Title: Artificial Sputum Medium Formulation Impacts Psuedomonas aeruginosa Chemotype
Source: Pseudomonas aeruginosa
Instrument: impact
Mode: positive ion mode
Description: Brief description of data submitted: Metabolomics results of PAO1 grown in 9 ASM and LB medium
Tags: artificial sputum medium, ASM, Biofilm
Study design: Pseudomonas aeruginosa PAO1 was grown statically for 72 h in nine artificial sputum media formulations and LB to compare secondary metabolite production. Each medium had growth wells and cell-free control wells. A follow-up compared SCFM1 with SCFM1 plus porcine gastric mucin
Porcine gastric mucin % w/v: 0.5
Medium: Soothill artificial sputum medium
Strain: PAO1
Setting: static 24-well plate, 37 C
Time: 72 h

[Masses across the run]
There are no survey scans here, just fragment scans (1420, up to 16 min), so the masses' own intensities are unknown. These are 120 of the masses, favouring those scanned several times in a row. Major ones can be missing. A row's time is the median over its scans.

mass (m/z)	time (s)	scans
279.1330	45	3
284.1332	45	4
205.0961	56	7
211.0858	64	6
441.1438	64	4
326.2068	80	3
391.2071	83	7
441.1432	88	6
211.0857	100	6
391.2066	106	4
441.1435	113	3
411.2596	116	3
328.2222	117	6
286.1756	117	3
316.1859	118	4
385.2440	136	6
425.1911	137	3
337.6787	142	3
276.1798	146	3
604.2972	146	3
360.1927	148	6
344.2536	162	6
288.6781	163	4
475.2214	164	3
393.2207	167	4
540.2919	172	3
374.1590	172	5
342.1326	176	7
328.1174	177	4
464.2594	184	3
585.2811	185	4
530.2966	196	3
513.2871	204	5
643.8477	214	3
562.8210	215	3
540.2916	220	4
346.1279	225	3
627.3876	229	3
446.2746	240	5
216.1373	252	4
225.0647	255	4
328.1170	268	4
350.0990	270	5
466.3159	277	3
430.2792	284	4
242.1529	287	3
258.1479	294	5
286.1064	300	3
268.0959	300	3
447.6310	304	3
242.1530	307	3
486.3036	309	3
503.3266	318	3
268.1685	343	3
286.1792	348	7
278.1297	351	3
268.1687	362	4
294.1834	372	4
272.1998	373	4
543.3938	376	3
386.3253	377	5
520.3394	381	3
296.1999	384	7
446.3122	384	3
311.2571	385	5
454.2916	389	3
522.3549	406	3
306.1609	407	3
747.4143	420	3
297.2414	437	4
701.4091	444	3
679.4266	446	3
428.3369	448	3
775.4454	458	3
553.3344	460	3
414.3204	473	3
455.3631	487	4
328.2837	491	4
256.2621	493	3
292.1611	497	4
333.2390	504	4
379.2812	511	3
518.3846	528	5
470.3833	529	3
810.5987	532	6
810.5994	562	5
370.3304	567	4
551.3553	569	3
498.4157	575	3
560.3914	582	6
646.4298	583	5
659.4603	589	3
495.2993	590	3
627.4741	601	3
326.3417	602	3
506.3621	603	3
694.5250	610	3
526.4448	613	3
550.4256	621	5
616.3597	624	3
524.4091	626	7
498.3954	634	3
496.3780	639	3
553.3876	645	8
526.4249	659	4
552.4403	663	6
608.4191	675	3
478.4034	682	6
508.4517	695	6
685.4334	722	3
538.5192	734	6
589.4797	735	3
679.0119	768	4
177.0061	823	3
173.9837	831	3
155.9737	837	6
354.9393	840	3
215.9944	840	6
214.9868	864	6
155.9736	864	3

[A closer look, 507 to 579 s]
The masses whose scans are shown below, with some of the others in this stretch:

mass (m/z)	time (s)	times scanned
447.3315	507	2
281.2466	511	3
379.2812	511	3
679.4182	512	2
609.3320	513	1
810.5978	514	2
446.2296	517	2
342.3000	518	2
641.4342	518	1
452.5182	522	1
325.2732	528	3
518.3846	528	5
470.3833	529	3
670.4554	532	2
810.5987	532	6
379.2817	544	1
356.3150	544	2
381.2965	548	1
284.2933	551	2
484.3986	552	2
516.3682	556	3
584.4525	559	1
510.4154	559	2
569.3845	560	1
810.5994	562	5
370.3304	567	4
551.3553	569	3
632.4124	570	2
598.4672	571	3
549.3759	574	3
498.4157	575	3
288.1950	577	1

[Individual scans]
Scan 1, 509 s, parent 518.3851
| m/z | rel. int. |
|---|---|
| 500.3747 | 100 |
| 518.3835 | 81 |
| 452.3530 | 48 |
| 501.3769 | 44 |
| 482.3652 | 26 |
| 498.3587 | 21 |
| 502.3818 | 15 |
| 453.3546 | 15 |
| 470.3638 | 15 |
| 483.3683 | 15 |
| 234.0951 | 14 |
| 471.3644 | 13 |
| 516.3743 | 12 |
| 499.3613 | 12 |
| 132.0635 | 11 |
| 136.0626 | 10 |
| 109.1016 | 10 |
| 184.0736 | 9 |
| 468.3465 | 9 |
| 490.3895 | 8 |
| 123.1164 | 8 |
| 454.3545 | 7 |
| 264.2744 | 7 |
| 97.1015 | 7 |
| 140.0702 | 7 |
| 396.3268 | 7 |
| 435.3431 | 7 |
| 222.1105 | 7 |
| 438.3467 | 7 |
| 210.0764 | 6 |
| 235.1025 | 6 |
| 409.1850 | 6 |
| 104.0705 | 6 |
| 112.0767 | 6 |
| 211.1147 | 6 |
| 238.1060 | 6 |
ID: Best ion formula, uncertain: C31H52NO5+. This scan alone may not settle the call. (p = 0.59).
Peak assignments:
- 518.3835 = C31H52NO5+ (precursor)
- 500.3747 = C31H50NO4+ (loss of H2O)
- 499.3613 = C31H49NO4+•
- 490.3895 = C30H52NO4+ (loss of CO)
- 483.3683 = C31H49NO3+•
- 470.3638 = C30H48NO3+ (loss of CH4O2)
- 468.3465 = C30H46NO3+
- 452.3530 = C30H46NO2+
- 435.3431 = C27H47O4+ (loss of C4H5NO)
- 396.3268 = C27H42NO+ (loss of C4H10O4)
- 238.1060 = C12H16NO4+
- 222.1105 = C12H16NO3+
- 210.0764 = C10H12NO4+
- 140.0702 = C7H10NO2+
- 123.1164 = C9H15+
- 109.1016 = C8H13+
- 104.0705 = C4H10NO2+
- 97.1015 = C7H13+

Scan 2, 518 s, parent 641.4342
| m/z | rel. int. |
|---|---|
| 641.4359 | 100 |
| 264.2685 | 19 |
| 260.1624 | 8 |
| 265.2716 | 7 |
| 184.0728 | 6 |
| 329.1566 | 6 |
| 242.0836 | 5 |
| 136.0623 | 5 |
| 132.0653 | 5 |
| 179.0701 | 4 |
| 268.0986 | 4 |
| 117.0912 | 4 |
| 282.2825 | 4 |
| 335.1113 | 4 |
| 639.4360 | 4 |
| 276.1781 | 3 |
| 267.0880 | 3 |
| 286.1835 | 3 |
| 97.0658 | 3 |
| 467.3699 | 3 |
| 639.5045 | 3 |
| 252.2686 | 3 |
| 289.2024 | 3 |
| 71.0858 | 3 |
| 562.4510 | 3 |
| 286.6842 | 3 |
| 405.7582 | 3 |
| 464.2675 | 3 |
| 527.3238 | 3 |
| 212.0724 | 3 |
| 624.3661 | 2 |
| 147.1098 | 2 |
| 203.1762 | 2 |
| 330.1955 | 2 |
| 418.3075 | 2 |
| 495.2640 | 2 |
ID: By mass alone: 132.0653 C5H10NO3+, 117.0912 C6H13O2+, 71.0858 C5H11+. No formula scored well. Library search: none.

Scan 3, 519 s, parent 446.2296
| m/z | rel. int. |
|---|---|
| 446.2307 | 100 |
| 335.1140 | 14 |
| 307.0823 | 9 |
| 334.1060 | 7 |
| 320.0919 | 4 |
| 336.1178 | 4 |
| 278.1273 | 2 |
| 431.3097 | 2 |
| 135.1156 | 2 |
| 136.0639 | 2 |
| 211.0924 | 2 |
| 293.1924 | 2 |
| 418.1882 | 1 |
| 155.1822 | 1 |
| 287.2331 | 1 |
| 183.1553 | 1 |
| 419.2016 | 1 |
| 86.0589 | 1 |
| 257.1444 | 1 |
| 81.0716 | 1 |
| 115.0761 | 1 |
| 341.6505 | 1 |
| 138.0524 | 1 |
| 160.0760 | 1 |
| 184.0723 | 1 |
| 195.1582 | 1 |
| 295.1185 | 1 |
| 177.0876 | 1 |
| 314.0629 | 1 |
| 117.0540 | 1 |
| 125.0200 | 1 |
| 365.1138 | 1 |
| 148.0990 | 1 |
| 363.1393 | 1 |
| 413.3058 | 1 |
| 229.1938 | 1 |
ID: By mass alone: 117.0540 C5H9O3+, 115.0761 C6H11O2+, 86.0589 C4H8NO+. No formula scored well. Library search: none.

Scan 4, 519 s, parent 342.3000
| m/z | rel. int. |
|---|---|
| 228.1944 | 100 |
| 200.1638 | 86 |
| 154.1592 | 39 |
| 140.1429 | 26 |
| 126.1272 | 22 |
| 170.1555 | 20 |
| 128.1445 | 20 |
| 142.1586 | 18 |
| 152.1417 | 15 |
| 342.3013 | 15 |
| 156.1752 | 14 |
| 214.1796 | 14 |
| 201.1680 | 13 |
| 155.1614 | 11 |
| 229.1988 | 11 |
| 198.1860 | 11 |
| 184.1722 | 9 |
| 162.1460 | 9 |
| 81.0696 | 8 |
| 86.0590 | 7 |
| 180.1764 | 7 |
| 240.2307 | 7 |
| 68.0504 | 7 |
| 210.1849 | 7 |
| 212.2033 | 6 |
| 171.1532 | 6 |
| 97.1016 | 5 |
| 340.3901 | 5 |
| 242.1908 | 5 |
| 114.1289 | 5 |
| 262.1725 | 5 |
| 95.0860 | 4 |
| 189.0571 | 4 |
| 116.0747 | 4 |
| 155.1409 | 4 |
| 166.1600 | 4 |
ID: Tentative formulas, best first: C20H40NO3+ 0.82. The first would be C20H39NO3 as [M+H]+. Under C20H40NO3+: fragments: 240.2307 C15H30NO+, 228.1944 C13H26NO2+, 214.1796 C12H24NO2+, 210.1849 C13H24NO+, 200.1638 C11H22NO2+, 198.1860 C12H24NO+, 156.1752 C10H22N+, 154.1592 C10H20N+, 152.1417 C10H18N+, 142.1586 C9H20N+, 140.1429 C9H18N+, 126.1272 C8H16N+, 97.1016 C7H13+, 95.0860 C7H11+, 86.0590 C4H8NO+, 81.0696 C6H9+, 68.0504 C4H6N+. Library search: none.

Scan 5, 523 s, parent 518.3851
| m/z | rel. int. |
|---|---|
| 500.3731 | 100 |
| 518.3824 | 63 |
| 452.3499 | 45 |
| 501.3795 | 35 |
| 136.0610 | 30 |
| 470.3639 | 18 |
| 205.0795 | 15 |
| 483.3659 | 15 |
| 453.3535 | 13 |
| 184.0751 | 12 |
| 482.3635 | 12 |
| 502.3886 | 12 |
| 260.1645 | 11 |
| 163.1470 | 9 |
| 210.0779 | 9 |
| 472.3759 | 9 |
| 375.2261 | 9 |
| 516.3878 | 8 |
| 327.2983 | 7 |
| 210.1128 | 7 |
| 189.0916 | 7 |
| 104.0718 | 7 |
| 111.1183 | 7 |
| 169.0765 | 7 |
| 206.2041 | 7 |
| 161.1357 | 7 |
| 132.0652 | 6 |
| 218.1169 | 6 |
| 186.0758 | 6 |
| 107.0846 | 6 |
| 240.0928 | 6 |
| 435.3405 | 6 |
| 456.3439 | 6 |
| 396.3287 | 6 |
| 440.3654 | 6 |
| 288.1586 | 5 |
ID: Composition C31H52NO5+; not identified further. This scan alone may not settle the call. (p = 0.92).
Peak assignments:
- 518.3824 = C31H52NO5+ (precursor)
- 501.3795 = C31H51NO4+•
- 500.3731 = C31H50NO4+ (loss of H2O)
- 483.3659 = C31H49NO3+•
- 482.3635 = C31H48NO3+ (loss of 2 H2O)
- 472.3759 = C30H50NO3+ (loss of CH2O2)
- 470.3639 = C30H48NO3+ (loss of CH4O2)
- 456.3439 = C29H46NO3+ (loss of C2H6O2)
- 452.3499 = C30H46NO2+
- 288.1586 = C17H22NO3+
- 260.1645 = C16H22NO2+
- 218.1169 = C13H16NO2+
- 210.1128 = C11H16NO3+
- 189.0916 = C12H13O2+
- 186.0758 = C8H12NO4+
- 184.0751 = C12H10NO+
- 163.1470 = C12H19+
- 136.0610 = C4H10NO4+
- 132.0652 = C5H10NO3+
- 107.0846 = C8H11+

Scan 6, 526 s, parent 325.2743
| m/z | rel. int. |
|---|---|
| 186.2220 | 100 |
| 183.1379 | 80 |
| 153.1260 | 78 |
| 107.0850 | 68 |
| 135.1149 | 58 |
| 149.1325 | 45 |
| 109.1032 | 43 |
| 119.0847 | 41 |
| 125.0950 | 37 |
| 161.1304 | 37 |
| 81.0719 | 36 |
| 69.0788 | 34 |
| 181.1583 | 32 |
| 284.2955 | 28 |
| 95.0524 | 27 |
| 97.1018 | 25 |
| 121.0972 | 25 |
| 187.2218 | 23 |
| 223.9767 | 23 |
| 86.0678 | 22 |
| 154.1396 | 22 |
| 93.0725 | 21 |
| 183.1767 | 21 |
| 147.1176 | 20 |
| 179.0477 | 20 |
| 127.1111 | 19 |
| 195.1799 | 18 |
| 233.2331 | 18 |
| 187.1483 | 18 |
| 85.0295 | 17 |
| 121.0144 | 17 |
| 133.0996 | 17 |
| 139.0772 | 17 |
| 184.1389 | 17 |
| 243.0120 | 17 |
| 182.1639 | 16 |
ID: Best ion formula, uncertain: C20H37O3+. This scan alone may not settle the call. Some main peaks are unassigned, so the spectrum may be mixed.

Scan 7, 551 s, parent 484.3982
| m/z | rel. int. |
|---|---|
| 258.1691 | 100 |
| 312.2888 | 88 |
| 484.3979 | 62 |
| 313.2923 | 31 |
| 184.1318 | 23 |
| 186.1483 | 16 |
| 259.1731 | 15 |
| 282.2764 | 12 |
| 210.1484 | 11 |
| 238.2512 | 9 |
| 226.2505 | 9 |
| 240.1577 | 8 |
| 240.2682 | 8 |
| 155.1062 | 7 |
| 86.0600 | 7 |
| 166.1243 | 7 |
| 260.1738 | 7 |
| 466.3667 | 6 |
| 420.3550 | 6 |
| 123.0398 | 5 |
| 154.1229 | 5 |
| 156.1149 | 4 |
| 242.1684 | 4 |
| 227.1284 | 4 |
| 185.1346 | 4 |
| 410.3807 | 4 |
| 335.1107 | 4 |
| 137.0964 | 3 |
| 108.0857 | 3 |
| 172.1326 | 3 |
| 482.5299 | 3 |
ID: By mass alone: 154.1229 C9H16NO+, 86.0600 C4H8NO+. No formula scored well. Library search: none.

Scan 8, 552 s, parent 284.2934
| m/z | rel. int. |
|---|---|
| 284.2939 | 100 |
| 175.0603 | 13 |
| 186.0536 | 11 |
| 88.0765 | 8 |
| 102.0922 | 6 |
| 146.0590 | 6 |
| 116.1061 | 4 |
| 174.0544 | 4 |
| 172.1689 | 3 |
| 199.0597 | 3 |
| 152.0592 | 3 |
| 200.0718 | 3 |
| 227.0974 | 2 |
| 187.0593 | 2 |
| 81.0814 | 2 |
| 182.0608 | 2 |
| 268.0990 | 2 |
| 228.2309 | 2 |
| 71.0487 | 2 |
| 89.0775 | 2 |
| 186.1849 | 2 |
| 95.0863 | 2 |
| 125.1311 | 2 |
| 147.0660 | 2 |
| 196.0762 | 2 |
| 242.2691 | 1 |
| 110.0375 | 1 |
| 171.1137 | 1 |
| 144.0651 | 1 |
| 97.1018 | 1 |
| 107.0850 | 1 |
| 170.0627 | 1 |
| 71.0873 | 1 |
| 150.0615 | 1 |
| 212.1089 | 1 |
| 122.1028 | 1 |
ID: Best ion formula, uncertain: C18H38NO+.

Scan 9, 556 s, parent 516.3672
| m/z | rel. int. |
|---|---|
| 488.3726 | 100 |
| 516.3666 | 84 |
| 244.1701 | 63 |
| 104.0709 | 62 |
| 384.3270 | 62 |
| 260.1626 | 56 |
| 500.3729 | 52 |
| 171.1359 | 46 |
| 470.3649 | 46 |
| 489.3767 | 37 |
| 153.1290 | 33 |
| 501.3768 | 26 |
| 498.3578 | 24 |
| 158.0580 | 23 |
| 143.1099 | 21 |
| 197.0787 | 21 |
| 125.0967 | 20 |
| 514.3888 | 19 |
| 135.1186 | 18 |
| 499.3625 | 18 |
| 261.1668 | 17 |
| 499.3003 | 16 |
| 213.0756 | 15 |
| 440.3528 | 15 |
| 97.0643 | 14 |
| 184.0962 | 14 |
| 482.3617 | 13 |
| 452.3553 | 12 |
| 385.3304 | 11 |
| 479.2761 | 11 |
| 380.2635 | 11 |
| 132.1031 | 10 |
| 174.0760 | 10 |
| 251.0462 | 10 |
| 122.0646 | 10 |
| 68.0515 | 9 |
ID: Precursor loses H2O to 498.3578, CO to 488.3726, CH2O2 to 470.3649, C5H8O4 to 384.3270. Tentative formulas, best first: C31H50NO5+ 0.89. Under C31H50NO5+: assigned product ions: 498.3578 C31H48NO4+, 488.3726 C30H50NO4+, 470.3649 C30H48NO3+, 440.3528 C29H46NO2+, 384.3270 C26H42NO+, 260.1626 C16H22NO2+, 244.1701 C16H22NO+, 213.0756 C10H13O5+, 197.0787 C10H13O4+, 184.0962 C9H14NO3+, 174.0760 C7H12NO4+, 125.0967 C8H13O+, 104.0709 C4H10NO2+, 97.0643 C6H9O+. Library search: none.

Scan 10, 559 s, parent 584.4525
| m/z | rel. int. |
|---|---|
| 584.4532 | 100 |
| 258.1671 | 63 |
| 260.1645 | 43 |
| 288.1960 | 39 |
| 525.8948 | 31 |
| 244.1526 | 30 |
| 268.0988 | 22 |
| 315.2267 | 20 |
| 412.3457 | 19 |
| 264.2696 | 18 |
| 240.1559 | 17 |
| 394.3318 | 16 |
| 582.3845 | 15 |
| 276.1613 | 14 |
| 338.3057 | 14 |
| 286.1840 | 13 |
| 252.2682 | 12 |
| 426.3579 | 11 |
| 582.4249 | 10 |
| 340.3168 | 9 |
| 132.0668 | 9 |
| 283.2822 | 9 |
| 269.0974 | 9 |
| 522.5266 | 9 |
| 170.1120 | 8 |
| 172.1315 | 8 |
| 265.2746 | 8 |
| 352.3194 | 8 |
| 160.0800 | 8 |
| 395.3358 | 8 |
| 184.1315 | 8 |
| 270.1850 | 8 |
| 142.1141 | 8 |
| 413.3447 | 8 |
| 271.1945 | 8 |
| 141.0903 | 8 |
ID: No formula scored well. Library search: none.

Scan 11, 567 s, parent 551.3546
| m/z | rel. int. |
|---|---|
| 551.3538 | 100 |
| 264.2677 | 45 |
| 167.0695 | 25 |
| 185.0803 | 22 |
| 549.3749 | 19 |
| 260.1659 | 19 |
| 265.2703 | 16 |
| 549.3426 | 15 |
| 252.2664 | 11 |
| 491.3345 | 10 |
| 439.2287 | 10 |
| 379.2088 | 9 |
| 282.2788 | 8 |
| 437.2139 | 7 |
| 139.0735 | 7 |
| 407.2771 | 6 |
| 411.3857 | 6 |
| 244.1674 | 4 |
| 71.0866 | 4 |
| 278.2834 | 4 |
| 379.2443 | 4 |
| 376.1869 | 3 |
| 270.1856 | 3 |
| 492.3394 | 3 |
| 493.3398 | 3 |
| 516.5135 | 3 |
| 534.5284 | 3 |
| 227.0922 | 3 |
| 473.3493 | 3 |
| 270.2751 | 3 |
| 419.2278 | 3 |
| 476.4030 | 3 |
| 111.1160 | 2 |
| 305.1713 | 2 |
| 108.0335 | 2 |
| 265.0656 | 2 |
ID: Best ion formula, uncertain: C31H51O8+. This scan alone may not settle the call.

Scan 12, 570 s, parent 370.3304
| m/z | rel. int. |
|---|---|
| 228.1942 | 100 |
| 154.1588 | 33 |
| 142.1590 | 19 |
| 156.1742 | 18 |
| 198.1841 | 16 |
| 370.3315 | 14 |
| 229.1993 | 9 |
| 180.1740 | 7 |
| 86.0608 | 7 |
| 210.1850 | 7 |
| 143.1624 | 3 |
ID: Likely formula C22H43NO3 ([M+H]+, ion C22H44NO3+). (p = 0.81).
Peak assignments:
- 370.3315 = C22H44NO3+ (precursor)
- 228.1942 = C13H26NO2+ (loss of C9H18O)
- 210.1850 = C13H24NO+ (loss of C9H20O2)
- 198.1841 = C12H24NO+ (loss of C10H20O2)
- 180.1740 = C12H22N+ (loss of C10H22O3)
- 156.1742 = C10H22N+
- 154.1588 = C10H20N+
- 142.1590 = C9H20N+
- 86.0608 = C4H8NO+

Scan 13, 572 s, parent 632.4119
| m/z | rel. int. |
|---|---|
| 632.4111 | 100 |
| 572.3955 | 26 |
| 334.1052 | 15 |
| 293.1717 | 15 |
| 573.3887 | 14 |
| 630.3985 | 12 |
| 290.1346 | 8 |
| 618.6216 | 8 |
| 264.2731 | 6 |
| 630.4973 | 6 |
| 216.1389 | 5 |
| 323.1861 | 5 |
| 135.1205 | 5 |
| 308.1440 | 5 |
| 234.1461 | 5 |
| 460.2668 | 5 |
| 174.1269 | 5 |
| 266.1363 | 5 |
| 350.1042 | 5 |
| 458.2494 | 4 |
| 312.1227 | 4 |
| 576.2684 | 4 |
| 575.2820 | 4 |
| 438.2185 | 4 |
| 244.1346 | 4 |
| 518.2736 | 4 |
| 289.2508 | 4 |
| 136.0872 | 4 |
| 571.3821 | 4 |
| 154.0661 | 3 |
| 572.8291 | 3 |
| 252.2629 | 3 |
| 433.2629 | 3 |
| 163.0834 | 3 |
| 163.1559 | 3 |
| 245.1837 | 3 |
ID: By mass alone: 174.1269 C12H16N+, 163.1559 C6H19N4O+. Tentative formulas, best first: C36H58NO8+ 0.25. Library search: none.

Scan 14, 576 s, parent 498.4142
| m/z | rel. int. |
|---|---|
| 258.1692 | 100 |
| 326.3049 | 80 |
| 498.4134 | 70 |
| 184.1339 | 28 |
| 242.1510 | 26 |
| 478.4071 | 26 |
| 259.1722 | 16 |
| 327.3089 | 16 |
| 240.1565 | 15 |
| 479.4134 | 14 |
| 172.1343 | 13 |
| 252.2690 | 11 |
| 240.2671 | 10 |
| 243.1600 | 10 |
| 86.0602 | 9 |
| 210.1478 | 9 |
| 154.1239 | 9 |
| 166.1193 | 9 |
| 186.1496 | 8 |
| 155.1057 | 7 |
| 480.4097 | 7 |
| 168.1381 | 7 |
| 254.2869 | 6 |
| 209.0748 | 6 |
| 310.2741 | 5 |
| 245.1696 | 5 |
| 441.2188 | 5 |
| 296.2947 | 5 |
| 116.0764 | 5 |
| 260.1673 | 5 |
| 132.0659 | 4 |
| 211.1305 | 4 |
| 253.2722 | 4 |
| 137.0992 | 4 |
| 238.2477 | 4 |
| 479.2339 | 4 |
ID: Tentative formulas, best first: C29H56NO5+ 0.62. Under C29H56NO5+: peaks explained: 326.3049 C20H40NO2+, 310.2741 C19H36NO2+, 296.2947 C19H38NO+, 258.1692 C13H24NO4+, 252.2690 C17H34N+, 243.1600 C13H23O4+, 240.2671 C16H34N+, 210.1478 C12H20NO2+, 186.1496 C10H20NO2+, 184.1339 C10H18NO2+, 168.1381 C10H18NO+, 155.1057 C9H15O2+, 132.0659 C5H10NO3+, 86.0602 C4H8NO+. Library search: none.

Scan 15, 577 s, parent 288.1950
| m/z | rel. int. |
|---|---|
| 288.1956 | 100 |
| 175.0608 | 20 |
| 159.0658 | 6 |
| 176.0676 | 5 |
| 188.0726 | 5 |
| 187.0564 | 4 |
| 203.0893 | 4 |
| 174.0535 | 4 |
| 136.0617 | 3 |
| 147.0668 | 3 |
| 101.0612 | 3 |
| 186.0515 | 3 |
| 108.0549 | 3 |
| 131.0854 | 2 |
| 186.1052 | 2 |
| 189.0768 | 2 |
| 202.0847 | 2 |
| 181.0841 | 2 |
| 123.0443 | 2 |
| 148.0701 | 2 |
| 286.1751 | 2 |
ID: Composition C18H26NO2+; not identified further. This scan alone may not settle the call.

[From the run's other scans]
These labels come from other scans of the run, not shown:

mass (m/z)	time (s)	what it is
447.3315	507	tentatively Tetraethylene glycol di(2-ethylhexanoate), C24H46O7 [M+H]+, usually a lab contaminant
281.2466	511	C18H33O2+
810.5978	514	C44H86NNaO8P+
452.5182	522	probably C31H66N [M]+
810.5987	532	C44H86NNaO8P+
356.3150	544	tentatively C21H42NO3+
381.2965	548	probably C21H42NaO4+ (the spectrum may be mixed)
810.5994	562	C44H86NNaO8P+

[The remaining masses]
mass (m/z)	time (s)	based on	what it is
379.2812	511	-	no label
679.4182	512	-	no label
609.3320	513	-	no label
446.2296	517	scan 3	no label
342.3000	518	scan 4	no label
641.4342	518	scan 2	no label
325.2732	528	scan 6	tentatively C20H37O3+ (the spectrum may be mixed)
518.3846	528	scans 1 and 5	tentatively C31H52NO5+
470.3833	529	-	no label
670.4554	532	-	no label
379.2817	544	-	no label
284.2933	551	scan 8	tentatively C18H38NO+
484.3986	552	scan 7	no label
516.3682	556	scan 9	no label
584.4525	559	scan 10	no label
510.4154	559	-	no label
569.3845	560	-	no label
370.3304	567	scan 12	probably C22H43NO3 [M+H]+
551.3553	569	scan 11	tentatively C31H51O8+
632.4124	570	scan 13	no label
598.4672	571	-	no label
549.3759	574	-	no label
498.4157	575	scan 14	no label
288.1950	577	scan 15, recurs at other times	probably C18H26NO2+ (perhaps background, or a peak's tail)